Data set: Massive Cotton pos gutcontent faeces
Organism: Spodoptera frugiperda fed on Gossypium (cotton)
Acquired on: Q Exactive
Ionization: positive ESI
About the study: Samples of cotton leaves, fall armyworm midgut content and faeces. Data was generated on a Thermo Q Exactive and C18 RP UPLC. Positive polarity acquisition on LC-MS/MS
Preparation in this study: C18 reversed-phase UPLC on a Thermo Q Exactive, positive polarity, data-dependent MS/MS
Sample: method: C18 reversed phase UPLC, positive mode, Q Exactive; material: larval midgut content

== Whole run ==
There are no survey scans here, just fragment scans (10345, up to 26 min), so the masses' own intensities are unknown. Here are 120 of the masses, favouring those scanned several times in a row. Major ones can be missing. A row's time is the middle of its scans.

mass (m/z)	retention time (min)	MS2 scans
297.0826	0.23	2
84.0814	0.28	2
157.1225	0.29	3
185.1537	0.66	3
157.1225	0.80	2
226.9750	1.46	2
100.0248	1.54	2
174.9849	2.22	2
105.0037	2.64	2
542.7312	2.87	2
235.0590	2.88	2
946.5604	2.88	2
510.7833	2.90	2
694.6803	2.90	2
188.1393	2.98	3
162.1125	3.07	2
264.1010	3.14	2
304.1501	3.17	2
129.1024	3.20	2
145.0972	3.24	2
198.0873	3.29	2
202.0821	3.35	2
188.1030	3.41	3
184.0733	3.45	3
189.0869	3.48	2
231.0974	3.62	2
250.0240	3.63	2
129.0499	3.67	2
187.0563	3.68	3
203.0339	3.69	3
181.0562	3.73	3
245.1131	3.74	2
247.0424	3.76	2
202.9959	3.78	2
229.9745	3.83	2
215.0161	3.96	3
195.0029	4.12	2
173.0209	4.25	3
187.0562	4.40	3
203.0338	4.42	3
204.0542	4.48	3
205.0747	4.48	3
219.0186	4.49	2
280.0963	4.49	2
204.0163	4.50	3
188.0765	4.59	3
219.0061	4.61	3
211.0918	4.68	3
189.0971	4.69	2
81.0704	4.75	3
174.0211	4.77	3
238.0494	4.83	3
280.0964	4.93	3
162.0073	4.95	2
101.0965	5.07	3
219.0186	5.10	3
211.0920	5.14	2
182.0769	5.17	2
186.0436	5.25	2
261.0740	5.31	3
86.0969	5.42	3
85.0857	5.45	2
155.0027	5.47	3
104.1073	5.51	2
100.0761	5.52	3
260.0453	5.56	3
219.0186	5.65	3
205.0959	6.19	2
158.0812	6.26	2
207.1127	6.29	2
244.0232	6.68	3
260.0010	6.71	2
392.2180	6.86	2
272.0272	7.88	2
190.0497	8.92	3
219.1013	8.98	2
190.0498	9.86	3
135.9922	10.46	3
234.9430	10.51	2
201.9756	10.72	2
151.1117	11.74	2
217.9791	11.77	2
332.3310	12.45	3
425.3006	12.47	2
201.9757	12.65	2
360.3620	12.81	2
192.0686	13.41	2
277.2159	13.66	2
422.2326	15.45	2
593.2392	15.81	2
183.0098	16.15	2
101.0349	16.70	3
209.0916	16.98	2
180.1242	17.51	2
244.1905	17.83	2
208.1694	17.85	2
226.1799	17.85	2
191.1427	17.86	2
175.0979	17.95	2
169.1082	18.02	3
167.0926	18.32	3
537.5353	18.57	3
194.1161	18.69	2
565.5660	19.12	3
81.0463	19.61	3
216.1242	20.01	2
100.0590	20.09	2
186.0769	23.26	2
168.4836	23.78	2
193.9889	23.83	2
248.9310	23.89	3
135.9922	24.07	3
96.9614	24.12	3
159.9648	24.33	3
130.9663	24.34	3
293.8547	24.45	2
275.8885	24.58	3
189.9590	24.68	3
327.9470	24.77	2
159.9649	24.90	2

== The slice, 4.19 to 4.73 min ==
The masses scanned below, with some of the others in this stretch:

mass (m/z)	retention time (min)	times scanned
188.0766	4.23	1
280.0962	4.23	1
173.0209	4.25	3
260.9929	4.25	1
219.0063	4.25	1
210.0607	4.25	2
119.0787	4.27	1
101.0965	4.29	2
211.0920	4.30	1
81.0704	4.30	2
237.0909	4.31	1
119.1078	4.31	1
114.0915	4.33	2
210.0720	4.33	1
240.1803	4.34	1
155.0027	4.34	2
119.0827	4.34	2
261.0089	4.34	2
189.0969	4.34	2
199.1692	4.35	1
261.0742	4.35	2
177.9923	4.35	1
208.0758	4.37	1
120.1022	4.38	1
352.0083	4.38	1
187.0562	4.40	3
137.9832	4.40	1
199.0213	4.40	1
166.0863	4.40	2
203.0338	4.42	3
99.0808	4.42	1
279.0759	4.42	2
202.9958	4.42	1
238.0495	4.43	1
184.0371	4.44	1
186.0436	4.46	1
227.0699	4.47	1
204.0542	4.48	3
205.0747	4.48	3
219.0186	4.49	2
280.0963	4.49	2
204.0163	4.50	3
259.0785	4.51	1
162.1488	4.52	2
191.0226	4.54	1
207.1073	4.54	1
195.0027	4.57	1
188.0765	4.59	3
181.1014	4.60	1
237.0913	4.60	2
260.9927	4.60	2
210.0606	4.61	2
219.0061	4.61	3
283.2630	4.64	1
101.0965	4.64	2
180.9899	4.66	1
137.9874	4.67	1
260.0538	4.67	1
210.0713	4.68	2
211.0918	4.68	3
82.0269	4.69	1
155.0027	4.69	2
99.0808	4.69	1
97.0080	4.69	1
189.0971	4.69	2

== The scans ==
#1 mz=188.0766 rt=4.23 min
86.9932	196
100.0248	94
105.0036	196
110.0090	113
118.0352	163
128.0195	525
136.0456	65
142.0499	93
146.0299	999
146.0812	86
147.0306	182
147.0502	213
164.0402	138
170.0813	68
Losses from the precursor: C3H6 to 146.0299. Formula: undetermined. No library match.

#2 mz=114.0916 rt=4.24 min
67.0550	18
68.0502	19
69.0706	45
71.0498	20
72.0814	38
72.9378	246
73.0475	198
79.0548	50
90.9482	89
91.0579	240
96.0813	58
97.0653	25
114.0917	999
Ion C6H12NO+, likely [M+H]+ of C6H11NO; structure open.

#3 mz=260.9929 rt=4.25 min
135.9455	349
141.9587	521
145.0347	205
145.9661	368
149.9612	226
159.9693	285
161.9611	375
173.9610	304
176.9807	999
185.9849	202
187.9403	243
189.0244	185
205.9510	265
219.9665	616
Reads as inorganic or metal-containing ion. Estimated probability 0.80.

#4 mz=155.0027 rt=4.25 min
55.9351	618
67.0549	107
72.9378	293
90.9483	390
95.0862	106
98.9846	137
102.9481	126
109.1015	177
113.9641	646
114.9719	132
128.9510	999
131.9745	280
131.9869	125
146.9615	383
Reads as inorganic or metal-containing ion. Estimated probability 0.80.

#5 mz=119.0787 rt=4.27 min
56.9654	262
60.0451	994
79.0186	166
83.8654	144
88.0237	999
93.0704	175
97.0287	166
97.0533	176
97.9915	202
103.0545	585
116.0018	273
The ion at 60.0451 would be the monomer if this is a proton-bound dimer. Formula: undetermined. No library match.

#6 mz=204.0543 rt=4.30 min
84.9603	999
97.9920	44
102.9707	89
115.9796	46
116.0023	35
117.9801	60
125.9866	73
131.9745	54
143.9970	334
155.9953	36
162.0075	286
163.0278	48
Likely calcium adduct ion: CaC7H13N2ONa+. Estimated probability 0.70.

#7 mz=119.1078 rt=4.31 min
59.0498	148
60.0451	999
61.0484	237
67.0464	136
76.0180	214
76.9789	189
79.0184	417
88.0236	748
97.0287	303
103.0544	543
Low-mass fragments fit 60.0451 C2H6NO+, 59.0498 C3H7O+. Formula: undetermined. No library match.

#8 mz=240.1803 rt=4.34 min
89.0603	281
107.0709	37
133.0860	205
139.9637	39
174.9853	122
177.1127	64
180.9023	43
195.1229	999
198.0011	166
Tentatively 3,6,9,12-Tetraoxatetradecan-1-ol, CCOCCOCCOCCOCCO or a related isomer (C10H22O5, [M+NH4]+). Estimated probability 0.51. Likely class: Organooxygen compounds.
Candidates for C10H22O5 [M+NH4]+, with the chance of each:
3,6,9,12-Tetraoxatetradecan-1-ol, CCOCCOCCOCCOCCO, p=0.41
other, p=0.59
Peak formulas, by exact mass:
m/z 89.0603 C4H9O2+
m/z 177.1127 C8H17O4+
m/z 195.1229 C8H19O5+ (loss of C2H7N)

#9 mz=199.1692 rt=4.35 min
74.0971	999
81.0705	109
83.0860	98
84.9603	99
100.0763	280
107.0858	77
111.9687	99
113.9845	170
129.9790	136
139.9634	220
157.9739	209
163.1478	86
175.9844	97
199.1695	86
Ion C12H23O2+, likely [M+H]+ of C12H22O2; structure open. Much of the strong signal is not assigned to this ion.

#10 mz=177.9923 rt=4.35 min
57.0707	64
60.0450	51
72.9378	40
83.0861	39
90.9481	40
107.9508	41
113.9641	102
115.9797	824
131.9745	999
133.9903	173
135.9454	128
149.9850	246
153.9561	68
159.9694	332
Reads as inorganic or metal-containing ion. Estimated probability 0.80.

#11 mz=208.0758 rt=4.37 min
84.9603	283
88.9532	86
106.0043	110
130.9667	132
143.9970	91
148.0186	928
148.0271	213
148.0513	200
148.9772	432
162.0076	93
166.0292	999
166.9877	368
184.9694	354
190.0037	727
Likely iron adduct ion: FeC7H20O3+. Estimated probability 0.62.

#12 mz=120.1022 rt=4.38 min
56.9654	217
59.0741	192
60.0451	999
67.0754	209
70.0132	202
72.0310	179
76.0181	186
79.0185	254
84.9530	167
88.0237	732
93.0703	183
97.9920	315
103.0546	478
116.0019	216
Low-mass fragments fit 60.0451 C2H6NO+. Formula: undetermined. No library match.

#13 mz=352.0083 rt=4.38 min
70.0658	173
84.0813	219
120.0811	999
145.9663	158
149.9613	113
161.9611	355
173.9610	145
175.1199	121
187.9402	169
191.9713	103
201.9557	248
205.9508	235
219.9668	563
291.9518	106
Losses from the precursor: C5H8O4 to 219.9668, C6H10O4 to 205.9508. Low-mass fragments fit 120.0811 C8H10N+, 84.0813 C5H10N+, 70.0658 C4H8N+. Possible markers: 120.0811 (phenylalanine immonium), 84.0813 (lysine or pipecolate immonium), 70.0658 (proline immonium). Tentative formulas, best first: C9H10N3O10S+ 0.30. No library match.

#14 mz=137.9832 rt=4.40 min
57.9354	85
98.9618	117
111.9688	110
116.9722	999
Reads as inorganic or metal-containing ion. Estimated probability 0.80.

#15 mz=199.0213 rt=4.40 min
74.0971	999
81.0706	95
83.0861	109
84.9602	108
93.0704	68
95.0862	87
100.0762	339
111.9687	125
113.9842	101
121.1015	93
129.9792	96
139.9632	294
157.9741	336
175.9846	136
Tentative composition C6H8NaO6+. Much of the strong signal is not assigned to this ion.

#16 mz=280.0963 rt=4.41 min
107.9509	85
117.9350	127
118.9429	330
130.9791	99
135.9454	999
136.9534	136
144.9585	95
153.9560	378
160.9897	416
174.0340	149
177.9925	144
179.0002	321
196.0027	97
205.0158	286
Likely iron adduct ion: FeC10H24O5+. Estimated probability 0.96.

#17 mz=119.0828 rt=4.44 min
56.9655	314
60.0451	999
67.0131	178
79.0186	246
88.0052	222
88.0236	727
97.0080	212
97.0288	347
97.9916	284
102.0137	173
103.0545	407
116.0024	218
The ion at 60.0451 would be the monomer if this is a proton-bound dimer. Low-mass fragments fit 60.0451 C2H6NO+. Formula: undetermined. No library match.

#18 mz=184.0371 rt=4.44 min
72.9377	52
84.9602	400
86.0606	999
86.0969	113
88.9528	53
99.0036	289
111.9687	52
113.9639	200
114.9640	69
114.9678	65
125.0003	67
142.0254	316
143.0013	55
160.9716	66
Ion C4H11NO5P+, likely [M+H]+ of C4H10NO5P; structure open.

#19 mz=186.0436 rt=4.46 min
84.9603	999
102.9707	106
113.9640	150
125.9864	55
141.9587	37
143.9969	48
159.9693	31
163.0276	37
Reads as inorganic or metal-containing ion. Estimated probability 0.80.

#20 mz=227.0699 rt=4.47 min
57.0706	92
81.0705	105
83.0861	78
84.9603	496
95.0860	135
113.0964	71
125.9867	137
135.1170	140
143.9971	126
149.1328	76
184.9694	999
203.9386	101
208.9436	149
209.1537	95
Low-mass fragments fit 113.0964 C7H13O+, 83.0861 C6H11+, 81.0705 C6H9+, 57.0706 C4H9+. Formula: undetermined. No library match.

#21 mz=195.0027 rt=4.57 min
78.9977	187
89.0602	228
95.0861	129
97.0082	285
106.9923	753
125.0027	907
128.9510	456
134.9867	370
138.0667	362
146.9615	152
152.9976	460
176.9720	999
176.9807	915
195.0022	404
Formula: undetermined. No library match.

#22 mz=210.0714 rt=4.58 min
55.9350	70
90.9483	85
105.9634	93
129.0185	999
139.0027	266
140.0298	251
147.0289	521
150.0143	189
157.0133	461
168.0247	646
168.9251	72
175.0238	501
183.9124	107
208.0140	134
Losses from the precursor: C3H6 to 168.0247. Formula: undetermined. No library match.

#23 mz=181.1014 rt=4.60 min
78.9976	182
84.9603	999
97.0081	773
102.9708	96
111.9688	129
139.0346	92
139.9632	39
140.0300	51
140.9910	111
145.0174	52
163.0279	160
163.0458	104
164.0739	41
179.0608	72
Likely calcium adduct ion: CaC8H17N2+. Estimated probability 0.68.

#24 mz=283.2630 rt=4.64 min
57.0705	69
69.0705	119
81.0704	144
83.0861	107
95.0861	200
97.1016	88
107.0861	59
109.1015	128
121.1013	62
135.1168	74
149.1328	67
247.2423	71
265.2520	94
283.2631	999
Ion C18H35O2+, likely [M+H]+ of C18H34O2; structure open. Estimated probability 0.78.
Peak formulas, by exact mass:
m/z 57.0705 C4H9+
m/z 69.0705 C5H9+
m/z 81.0704 C6H9+
m/z 83.0861 C6H11+
m/z 95.0861 C7H11+
m/z 97.1016 C7H13+
m/z 107.0861 C8H11+
m/z 109.1015 C8H13+
m/z 121.1013 C9H13+
m/z 135.1168 C10H15+
m/z 149.1328 C11H17+
m/z 247.2423 C18H31+ (loss of 2 H2O)
m/z 283.2631 C18H35O2+ (precursor)

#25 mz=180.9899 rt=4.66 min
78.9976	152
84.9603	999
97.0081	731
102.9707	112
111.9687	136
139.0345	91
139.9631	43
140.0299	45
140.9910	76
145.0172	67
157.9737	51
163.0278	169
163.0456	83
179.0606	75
Reads as inorganic or metal-containing ion. A better scan would help confirm this. Estimated probability 0.78.

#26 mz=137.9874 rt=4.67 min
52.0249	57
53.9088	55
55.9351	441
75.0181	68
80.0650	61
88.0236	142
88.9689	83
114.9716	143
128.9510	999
Reads as inorganic or metal-containing ion. Estimated probability 0.80.

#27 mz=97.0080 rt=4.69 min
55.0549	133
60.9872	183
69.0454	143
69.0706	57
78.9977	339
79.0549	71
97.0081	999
Losses from the precursor: H2O to 78.9977, 2 H2O to 60.9872. Formula: undetermined. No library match.

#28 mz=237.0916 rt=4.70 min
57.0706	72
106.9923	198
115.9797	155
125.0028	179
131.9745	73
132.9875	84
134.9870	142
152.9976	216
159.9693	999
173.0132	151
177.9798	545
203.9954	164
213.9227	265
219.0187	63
Low-mass fragments fit 57.0706 C4H9+. Formula: undetermined. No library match.

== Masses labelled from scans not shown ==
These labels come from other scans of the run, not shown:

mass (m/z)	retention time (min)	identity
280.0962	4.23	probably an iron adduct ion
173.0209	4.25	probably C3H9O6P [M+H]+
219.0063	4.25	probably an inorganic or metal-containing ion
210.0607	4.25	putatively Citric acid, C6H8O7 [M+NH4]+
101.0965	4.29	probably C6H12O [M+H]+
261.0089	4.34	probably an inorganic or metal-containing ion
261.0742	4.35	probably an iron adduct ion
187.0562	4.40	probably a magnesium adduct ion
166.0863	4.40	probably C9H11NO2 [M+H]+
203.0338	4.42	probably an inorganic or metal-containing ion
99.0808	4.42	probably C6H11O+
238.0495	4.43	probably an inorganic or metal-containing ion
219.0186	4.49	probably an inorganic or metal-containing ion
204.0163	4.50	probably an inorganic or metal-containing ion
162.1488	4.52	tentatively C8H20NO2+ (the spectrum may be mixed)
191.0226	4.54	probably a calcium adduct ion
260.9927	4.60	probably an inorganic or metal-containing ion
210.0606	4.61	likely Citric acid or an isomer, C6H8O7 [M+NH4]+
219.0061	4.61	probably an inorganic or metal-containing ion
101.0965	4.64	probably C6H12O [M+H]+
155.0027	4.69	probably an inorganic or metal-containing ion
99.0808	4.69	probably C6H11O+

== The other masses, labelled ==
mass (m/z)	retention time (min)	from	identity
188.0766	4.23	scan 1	unlabelled
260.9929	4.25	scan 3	probably an inorganic or metal-containing ion
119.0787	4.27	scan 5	unlabelled
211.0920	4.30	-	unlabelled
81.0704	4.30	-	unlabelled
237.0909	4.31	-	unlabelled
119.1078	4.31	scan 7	unlabelled
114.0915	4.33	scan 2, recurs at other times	probably C6H11NO [M+H]+ (perhaps background, or a peak's tail)
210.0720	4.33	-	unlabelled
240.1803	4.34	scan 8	tentatively 3,6,9,12-Tetraoxatetradecan-1-ol or an isomer, C10H22O5 [M+NH4]+, usually a lab contaminant
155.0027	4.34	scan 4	probably an inorganic or metal-containing ion
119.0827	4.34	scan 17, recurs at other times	unlabelled (perhaps background, or a peak's tail)
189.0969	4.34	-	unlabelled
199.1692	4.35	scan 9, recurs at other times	probably C12H22O2 [M+H]+ (the spectrum may be mixed) (perhaps background, or a peak's tail)
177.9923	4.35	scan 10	probably an inorganic or metal-containing ion
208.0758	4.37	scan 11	probably an iron adduct ion
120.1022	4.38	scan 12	unlabelled
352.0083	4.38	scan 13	unlabelled
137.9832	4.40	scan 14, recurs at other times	probably an inorganic or metal-containing ion (perhaps background, or a peak's tail)
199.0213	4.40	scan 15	tentatively C6H8NaO6+ (the spectrum may be mixed)
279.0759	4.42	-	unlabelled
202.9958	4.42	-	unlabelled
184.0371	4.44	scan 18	probably C4H10NO5P [M+H]+
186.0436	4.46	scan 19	probably an inorganic or metal-containing ion
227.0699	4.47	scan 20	unlabelled
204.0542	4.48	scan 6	probably a calcium adduct ion
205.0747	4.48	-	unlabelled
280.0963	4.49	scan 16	probably an iron adduct ion
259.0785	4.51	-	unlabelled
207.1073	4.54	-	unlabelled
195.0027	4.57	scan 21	unlabelled
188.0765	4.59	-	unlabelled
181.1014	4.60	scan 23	probably a calcium adduct ion
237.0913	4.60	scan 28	unlabelled
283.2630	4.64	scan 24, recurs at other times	probably C18H34O2 [M+H]+ (perhaps background, or a peak's tail)
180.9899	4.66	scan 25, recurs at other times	probably an inorganic or metal-containing ion (perhaps background, or a peak's tail)
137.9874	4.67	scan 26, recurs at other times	probably an inorganic or metal-containing ion (perhaps background, or a peak's tail)
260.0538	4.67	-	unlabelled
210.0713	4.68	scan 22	unlabelled
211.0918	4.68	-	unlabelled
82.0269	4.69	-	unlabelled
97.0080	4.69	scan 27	unlabelled
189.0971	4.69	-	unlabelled